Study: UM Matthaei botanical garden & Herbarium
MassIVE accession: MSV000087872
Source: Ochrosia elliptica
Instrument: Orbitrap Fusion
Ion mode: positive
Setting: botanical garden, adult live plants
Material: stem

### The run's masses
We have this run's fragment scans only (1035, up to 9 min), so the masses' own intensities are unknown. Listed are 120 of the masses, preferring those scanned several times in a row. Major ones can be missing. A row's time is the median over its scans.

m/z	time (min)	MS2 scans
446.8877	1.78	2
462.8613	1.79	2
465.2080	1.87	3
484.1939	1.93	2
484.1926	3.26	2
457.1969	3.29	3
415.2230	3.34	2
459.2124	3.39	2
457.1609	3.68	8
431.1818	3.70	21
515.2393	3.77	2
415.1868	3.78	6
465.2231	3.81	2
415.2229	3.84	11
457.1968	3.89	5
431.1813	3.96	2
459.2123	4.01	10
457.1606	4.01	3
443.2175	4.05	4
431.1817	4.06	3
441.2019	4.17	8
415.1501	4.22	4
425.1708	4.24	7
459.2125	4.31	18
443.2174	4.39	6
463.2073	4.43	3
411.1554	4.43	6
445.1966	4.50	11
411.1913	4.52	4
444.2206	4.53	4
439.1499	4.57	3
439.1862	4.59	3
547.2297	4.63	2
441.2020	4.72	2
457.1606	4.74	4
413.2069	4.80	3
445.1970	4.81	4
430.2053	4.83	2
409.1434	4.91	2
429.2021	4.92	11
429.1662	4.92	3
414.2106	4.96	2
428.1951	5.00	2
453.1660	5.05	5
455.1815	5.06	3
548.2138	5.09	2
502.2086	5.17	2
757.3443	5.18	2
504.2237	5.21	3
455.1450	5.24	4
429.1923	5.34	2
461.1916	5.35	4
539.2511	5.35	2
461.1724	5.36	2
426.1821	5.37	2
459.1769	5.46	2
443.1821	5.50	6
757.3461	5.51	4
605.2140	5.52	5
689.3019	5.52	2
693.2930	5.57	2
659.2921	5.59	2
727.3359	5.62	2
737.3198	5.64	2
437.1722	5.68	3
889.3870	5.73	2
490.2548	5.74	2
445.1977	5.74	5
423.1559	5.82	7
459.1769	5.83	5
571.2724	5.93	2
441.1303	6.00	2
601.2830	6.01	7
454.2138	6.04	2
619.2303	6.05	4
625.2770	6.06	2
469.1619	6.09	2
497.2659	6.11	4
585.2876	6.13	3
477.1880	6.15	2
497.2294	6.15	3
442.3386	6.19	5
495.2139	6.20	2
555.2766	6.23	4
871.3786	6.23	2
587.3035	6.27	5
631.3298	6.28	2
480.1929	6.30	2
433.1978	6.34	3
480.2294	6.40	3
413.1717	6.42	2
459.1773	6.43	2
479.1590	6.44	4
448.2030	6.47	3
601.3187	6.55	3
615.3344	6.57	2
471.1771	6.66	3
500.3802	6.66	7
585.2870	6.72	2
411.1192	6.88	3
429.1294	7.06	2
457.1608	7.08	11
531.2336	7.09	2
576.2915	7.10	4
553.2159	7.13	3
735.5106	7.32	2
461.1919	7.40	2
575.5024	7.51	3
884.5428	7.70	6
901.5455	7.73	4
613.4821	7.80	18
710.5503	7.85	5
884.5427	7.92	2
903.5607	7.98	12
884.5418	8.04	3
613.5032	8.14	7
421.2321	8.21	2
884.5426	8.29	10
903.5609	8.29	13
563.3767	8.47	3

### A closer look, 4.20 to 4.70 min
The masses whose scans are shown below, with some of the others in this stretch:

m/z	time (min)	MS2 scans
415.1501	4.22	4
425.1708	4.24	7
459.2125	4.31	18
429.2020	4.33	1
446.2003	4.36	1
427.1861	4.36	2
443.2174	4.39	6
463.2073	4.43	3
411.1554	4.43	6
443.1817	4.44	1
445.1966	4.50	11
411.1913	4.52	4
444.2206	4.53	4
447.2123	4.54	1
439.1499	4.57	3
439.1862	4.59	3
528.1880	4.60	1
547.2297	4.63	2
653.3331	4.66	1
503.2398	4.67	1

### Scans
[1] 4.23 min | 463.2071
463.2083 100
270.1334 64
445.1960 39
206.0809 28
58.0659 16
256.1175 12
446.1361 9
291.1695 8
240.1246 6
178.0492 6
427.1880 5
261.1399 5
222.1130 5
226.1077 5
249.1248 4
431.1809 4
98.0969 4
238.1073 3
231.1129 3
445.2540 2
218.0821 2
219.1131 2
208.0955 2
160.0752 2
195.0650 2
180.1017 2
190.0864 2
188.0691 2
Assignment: Assigned ions: 445.1960 C23H29N2O7+, 291.1695 C16H23N2O3+, 270.1334 C13H20NO5+, 256.1175 C12H18NO5+, 206.0809 C11H12NO3+, 58.0659 C3H8N+. Ion C23H31N2O8+, likely [M+H]+ of C23H30N2O8; structure open.

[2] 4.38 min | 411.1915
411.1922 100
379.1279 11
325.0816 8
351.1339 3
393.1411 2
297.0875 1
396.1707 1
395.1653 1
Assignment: Ion formula probably C23H27N2O5+. This scan alone may not settle the call.

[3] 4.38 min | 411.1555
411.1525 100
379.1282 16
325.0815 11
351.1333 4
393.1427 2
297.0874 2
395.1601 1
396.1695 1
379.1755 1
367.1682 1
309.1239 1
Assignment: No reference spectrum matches. Tentative formulas, best first: C22H23N2O6+ 0.90. The first would be C22H22N2O6 as [M+H]+. If C22H23N2O6+: peaks explained: 379.1282 C21H19N2O5+, 351.1333 C20H19N2O4+, 325.0815 C17H13N2O5+, 309.1239 C18H17N2O3+, 297.0874 C16H13N2O4+. Mass differences fit CH4O to 379.1282, C2H4O2 to 351.1333.

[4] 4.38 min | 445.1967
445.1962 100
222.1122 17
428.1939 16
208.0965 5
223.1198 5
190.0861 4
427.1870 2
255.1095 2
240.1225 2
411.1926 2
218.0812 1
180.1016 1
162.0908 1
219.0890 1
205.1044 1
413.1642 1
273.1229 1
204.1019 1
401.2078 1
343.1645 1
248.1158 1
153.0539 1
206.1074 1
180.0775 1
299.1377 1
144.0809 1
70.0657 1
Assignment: Fragment formulas: 222.1122 C12H16NO3+, 208.0965 C11H14NO3+, 190.0861 C11H12NO2+. Ion C23H29N2O7+, likely [M+H]+ of C23H28N2O7; structure open.
Possible structures for C23H28N2O7 [M+H]+ (probability): COC(=O)C1=COC(C)C2C[N+]3([O-])CCC4(C(=O)Nc5cc(OC)c(OC)cc54)C3CC12: 20% | COC(=O)C1=COC(C)C2CN3CCC4(C(=O)N(O)c5cc(OC)c(OC)cc54)C3CC12: 4% | not listed: 76%

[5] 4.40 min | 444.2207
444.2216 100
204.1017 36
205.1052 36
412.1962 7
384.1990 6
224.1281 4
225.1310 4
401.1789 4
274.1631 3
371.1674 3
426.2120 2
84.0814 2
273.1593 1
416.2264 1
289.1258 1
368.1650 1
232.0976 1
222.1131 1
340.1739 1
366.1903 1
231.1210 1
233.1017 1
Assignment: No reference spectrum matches. Tentative formulas, best first: C25H34NO4S+ 0.67. The first would be C25H33NO4S as [M+H]+. If C25H34NO4S+: fragments: 412.1962 C24H30NO3S+, 384.1990 C23H30NO2S+, 225.1310 C13H21OS+, 224.1281 C12H18NO3+, 205.1052 C13H17S+, 204.1017 C12H14NO2+. Mass differences fit CH4O to 412.1962, C2H4O2 to 384.1990.

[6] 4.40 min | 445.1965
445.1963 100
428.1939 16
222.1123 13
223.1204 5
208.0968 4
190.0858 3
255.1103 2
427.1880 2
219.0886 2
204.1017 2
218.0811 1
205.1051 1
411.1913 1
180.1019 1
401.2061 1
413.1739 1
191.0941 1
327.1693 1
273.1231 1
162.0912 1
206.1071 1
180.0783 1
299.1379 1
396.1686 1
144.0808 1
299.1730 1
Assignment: Assigned product ions: 427.1880 C23H27N2O6+, 222.1123 C12H16NO3+, 218.0811 C12H12NO3+, 208.0968 C11H14NO3+, 204.1017 C12H14NO2+, 190.0858 C11H12NO2+. Ion C23H29N2O7+, likely [M+H]+ of C23H28N2O7; structure open.
Possible structures for C23H28N2O7 [M+H]+ (probability): COC(=O)C1=COC(C)C2C[N+]3([O-])CCC4(C(=O)Nc5cc(OC)c(OC)cc54)C3CC12: 20% | COC(=O)C1=COC(C)C2CN3CCC4(C(=O)N(O)c5cc(OC)c(OC)cc54)C3CC12: 4% | not listed: 76%

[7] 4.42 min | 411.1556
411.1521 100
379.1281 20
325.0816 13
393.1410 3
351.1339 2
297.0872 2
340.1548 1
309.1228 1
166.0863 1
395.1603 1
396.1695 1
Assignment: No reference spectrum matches. Tentative formulas, best first: C22H23N2O6+ 0.45. Mass differences fit C2H4O2 to 351.1339.

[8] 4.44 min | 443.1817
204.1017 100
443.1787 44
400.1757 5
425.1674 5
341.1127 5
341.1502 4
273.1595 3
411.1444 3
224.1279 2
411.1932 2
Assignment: Ion formula probably C23H27N2O7+. This scan alone may not settle the call.

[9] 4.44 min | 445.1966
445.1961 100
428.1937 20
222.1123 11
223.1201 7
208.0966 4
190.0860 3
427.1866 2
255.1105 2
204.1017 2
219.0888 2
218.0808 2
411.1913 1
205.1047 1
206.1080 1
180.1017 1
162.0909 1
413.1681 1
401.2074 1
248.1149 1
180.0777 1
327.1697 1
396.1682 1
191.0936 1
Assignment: Assigned product ions: 427.1866 C23H27N2O6+, 222.1123 C12H16NO3+, 208.0966 C11H14NO3+, 190.0860 C11H12NO2+. Ion C23H29N2O7+, likely [M+H]+ of C23H28N2O7; structure open.
Possible structures for C23H28N2O7 [M+H]+ (probability): COC(=O)C1=COC(C)C2C[N+]3([O-])CCC4(C(=O)Nc5cc(OC)c(OC)cc54)C3CC12: 20% | COC(=O)C1=COC(C)C2CN3CCC4(C(=O)N(O)c5cc(OC)c(OC)cc54)C3CC12: 4% | not listed: 76%

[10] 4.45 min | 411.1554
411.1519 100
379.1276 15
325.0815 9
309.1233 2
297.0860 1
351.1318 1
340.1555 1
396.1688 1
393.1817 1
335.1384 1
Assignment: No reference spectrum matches. Tentative formulas, best first: C22H23N2O6+ 0.76. The first would be C22H22N2O6 as [M+H]+. If C22H23N2O6+: peaks explained: 379.1276 C21H19N2O5+, 325.0815 C17H13N2O5+, 309.1233 C18H17N2O3+.

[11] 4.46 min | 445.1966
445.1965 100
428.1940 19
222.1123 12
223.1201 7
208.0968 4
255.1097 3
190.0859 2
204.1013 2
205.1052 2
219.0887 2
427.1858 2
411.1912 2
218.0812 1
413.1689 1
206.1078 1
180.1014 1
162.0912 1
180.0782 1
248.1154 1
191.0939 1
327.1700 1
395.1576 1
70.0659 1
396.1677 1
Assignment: Peaks explained: 427.1858 C23H27N2O6+, 222.1123 C12H16NO3+, 218.0812 C12H12NO3+, 208.0968 C11H14NO3+, 204.1013 C12H14NO2+, 190.0859 C11H12NO2+. Ion C23H29N2O7+, likely [M+H]+ of C23H28N2O7; structure open.
Possible structures for C23H28N2O7 [M+H]+ (probability): COC(=O)C1=COC(C)C2C[N+]3([O-])CCC4(C(=O)Nc5cc(OC)c(OC)cc54)C3CC12: 20% | COC(=O)C1=COC(C)C2CN3CCC4(C(=O)N(O)c5cc(OC)c(OC)cc54)C3CC12: 4% | not listed: 76%

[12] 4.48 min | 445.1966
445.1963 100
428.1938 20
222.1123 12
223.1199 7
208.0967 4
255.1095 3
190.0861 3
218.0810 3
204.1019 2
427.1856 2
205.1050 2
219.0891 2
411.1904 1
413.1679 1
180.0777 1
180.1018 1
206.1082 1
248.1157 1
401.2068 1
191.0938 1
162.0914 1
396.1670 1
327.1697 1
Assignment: Ion C23H29N2O7+, likely [M+H]+ of C23H28N2O7; structure open.
Possible structures for C23H28N2O7 [M+H]+ (probability): COC(=O)C1=COC(C)C2C[N+]3([O-])CCC4(C(=O)Nc5cc(OC)c(OC)cc54)C3CC12: 20% | COC(=O)C1=COC(C)C2CN3CCC4(C(=O)N(O)c5cc(OC)c(OC)cc54)C3CC12: 4% | not listed: 76%

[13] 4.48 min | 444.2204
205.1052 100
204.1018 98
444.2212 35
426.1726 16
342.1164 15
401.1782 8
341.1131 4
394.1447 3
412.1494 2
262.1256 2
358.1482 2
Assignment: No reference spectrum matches. Tentative formulas, best first: C25H34NO4S+ 0.48.

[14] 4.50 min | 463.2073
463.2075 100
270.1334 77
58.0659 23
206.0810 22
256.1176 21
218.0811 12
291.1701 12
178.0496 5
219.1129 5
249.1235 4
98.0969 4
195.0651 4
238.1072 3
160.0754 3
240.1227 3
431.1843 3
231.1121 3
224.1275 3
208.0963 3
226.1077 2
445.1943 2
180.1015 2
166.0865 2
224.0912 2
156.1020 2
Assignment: Peaks explained: 291.1701 C16H23N2O3+, 270.1334 C13H20NO5+, 256.1176 C12H18NO5+, 218.0811 C12H12NO3+, 206.0810 C11H12NO3+, 58.0659 C3H8N+. Ion C23H31N2O8+, likely [M+H]+ of C23H30N2O8; structure open.

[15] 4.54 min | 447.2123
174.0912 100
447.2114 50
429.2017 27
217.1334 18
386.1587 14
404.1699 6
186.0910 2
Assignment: Peaks explained: 429.2017 C23H29N2O6+, 217.1334 C13H17N2O+, 174.0912 C11H12NO+. Ion formula probably C23H31N2O7+.

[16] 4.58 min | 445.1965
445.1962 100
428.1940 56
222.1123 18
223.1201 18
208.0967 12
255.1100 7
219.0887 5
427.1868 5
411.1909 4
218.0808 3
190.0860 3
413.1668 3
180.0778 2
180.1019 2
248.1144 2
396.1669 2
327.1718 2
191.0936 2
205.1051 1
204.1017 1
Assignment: Assigned product ions: 427.1868 C23H27N2O6+, 222.1123 C12H16NO3+, 218.0808 C12H12NO3+, 208.0967 C11H14NO3+. Ion C23H29N2O7+, likely [M+H]+ of C23H28N2O7; structure open.
Possible structures for C23H28N2O7 [M+H]+ (probability): COC(=O)C1=COC(C)C2C[N+]3([O-])CCC4(C(=O)Nc5cc(OC)c(OC)cc54)C3CC12: 20% | COC(=O)C1=COC(C)C2CN3CCC4(C(=O)N(O)c5cc(OC)c(OC)cc54)C3CC12: 4% | not listed: 76%

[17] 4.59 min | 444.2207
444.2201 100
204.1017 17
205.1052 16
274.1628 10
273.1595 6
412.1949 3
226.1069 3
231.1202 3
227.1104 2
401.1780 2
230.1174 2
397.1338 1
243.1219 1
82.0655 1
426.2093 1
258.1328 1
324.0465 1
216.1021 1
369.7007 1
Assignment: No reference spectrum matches. No formula scored well. Mass differences fit CH4O to 412.1949. Small ions: 82.0655 C5H8N+.

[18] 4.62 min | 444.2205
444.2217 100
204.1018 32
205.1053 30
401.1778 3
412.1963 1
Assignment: Ion formula probably C21H34NO9+. This scan alone may not settle the call.

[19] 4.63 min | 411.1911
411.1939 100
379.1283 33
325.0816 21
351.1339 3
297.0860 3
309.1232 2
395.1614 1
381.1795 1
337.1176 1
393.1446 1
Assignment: Ion formula probably C23H27N2O5+. This scan alone may not settle the call.

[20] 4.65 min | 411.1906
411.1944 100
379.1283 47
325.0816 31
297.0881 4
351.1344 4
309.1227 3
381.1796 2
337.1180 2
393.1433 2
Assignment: Ion formula probably C23H27N2O5+. This scan alone may not settle the call.

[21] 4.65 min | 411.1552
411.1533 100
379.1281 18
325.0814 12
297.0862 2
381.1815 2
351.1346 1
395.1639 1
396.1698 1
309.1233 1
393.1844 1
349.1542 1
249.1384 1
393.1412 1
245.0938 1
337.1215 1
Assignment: Assigned ions: 379.1281 C21H19N2O5+, 325.0814 C17H13N2O5+, 297.0862 C16H13N2O4+. Ion formula probably C22H23N2O6+.

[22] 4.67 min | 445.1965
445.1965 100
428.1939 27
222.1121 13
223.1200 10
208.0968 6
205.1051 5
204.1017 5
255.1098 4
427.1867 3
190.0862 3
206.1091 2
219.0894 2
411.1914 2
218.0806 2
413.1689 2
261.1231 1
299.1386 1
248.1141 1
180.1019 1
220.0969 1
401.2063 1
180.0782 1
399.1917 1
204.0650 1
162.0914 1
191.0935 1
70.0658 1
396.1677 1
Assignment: Peaks explained: 427.1867 C23H27N2O6+, 222.1121 C12H16NO3+, 208.0968 C11H14NO3+, 204.1017 C12H14NO2+. Ion C23H29N2O7+, likely [M+H]+ of C23H28N2O7; structure open.
Possible structures for C23H28N2O7 [M+H]+ (probability): COC(=O)C1=COC(C)C2C[N+]3([O-])CCC4(C(=O)Nc5cc(OC)c(OC)cc54)C3CC12: 20% | COC(=O)C1=COC(C)C2CN3CCC4(C(=O)N(O)c5cc(OC)c(OC)cc54)C3CC12: 4% | not listed: 76%

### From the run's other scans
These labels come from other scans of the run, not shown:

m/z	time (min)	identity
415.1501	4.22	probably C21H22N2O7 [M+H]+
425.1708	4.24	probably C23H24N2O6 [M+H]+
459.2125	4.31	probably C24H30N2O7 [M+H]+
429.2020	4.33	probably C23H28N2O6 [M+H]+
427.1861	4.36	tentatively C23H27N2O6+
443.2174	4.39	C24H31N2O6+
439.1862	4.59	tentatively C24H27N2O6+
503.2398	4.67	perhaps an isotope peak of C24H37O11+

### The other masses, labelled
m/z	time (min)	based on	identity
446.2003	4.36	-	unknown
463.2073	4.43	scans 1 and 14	probably C23H30N2O8 [M+H]+
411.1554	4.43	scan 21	tentatively C22H23N2O6+
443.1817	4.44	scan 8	tentatively C23H27N2O7+
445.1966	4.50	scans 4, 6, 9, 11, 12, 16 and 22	probably C23H28N2O7 [M+H]+
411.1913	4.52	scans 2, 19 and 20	tentatively C23H27N2O5+
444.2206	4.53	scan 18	tentatively C21H34NO9+
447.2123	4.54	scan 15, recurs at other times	tentatively C23H31N2O7+ (perhaps background, or a peak's tail)
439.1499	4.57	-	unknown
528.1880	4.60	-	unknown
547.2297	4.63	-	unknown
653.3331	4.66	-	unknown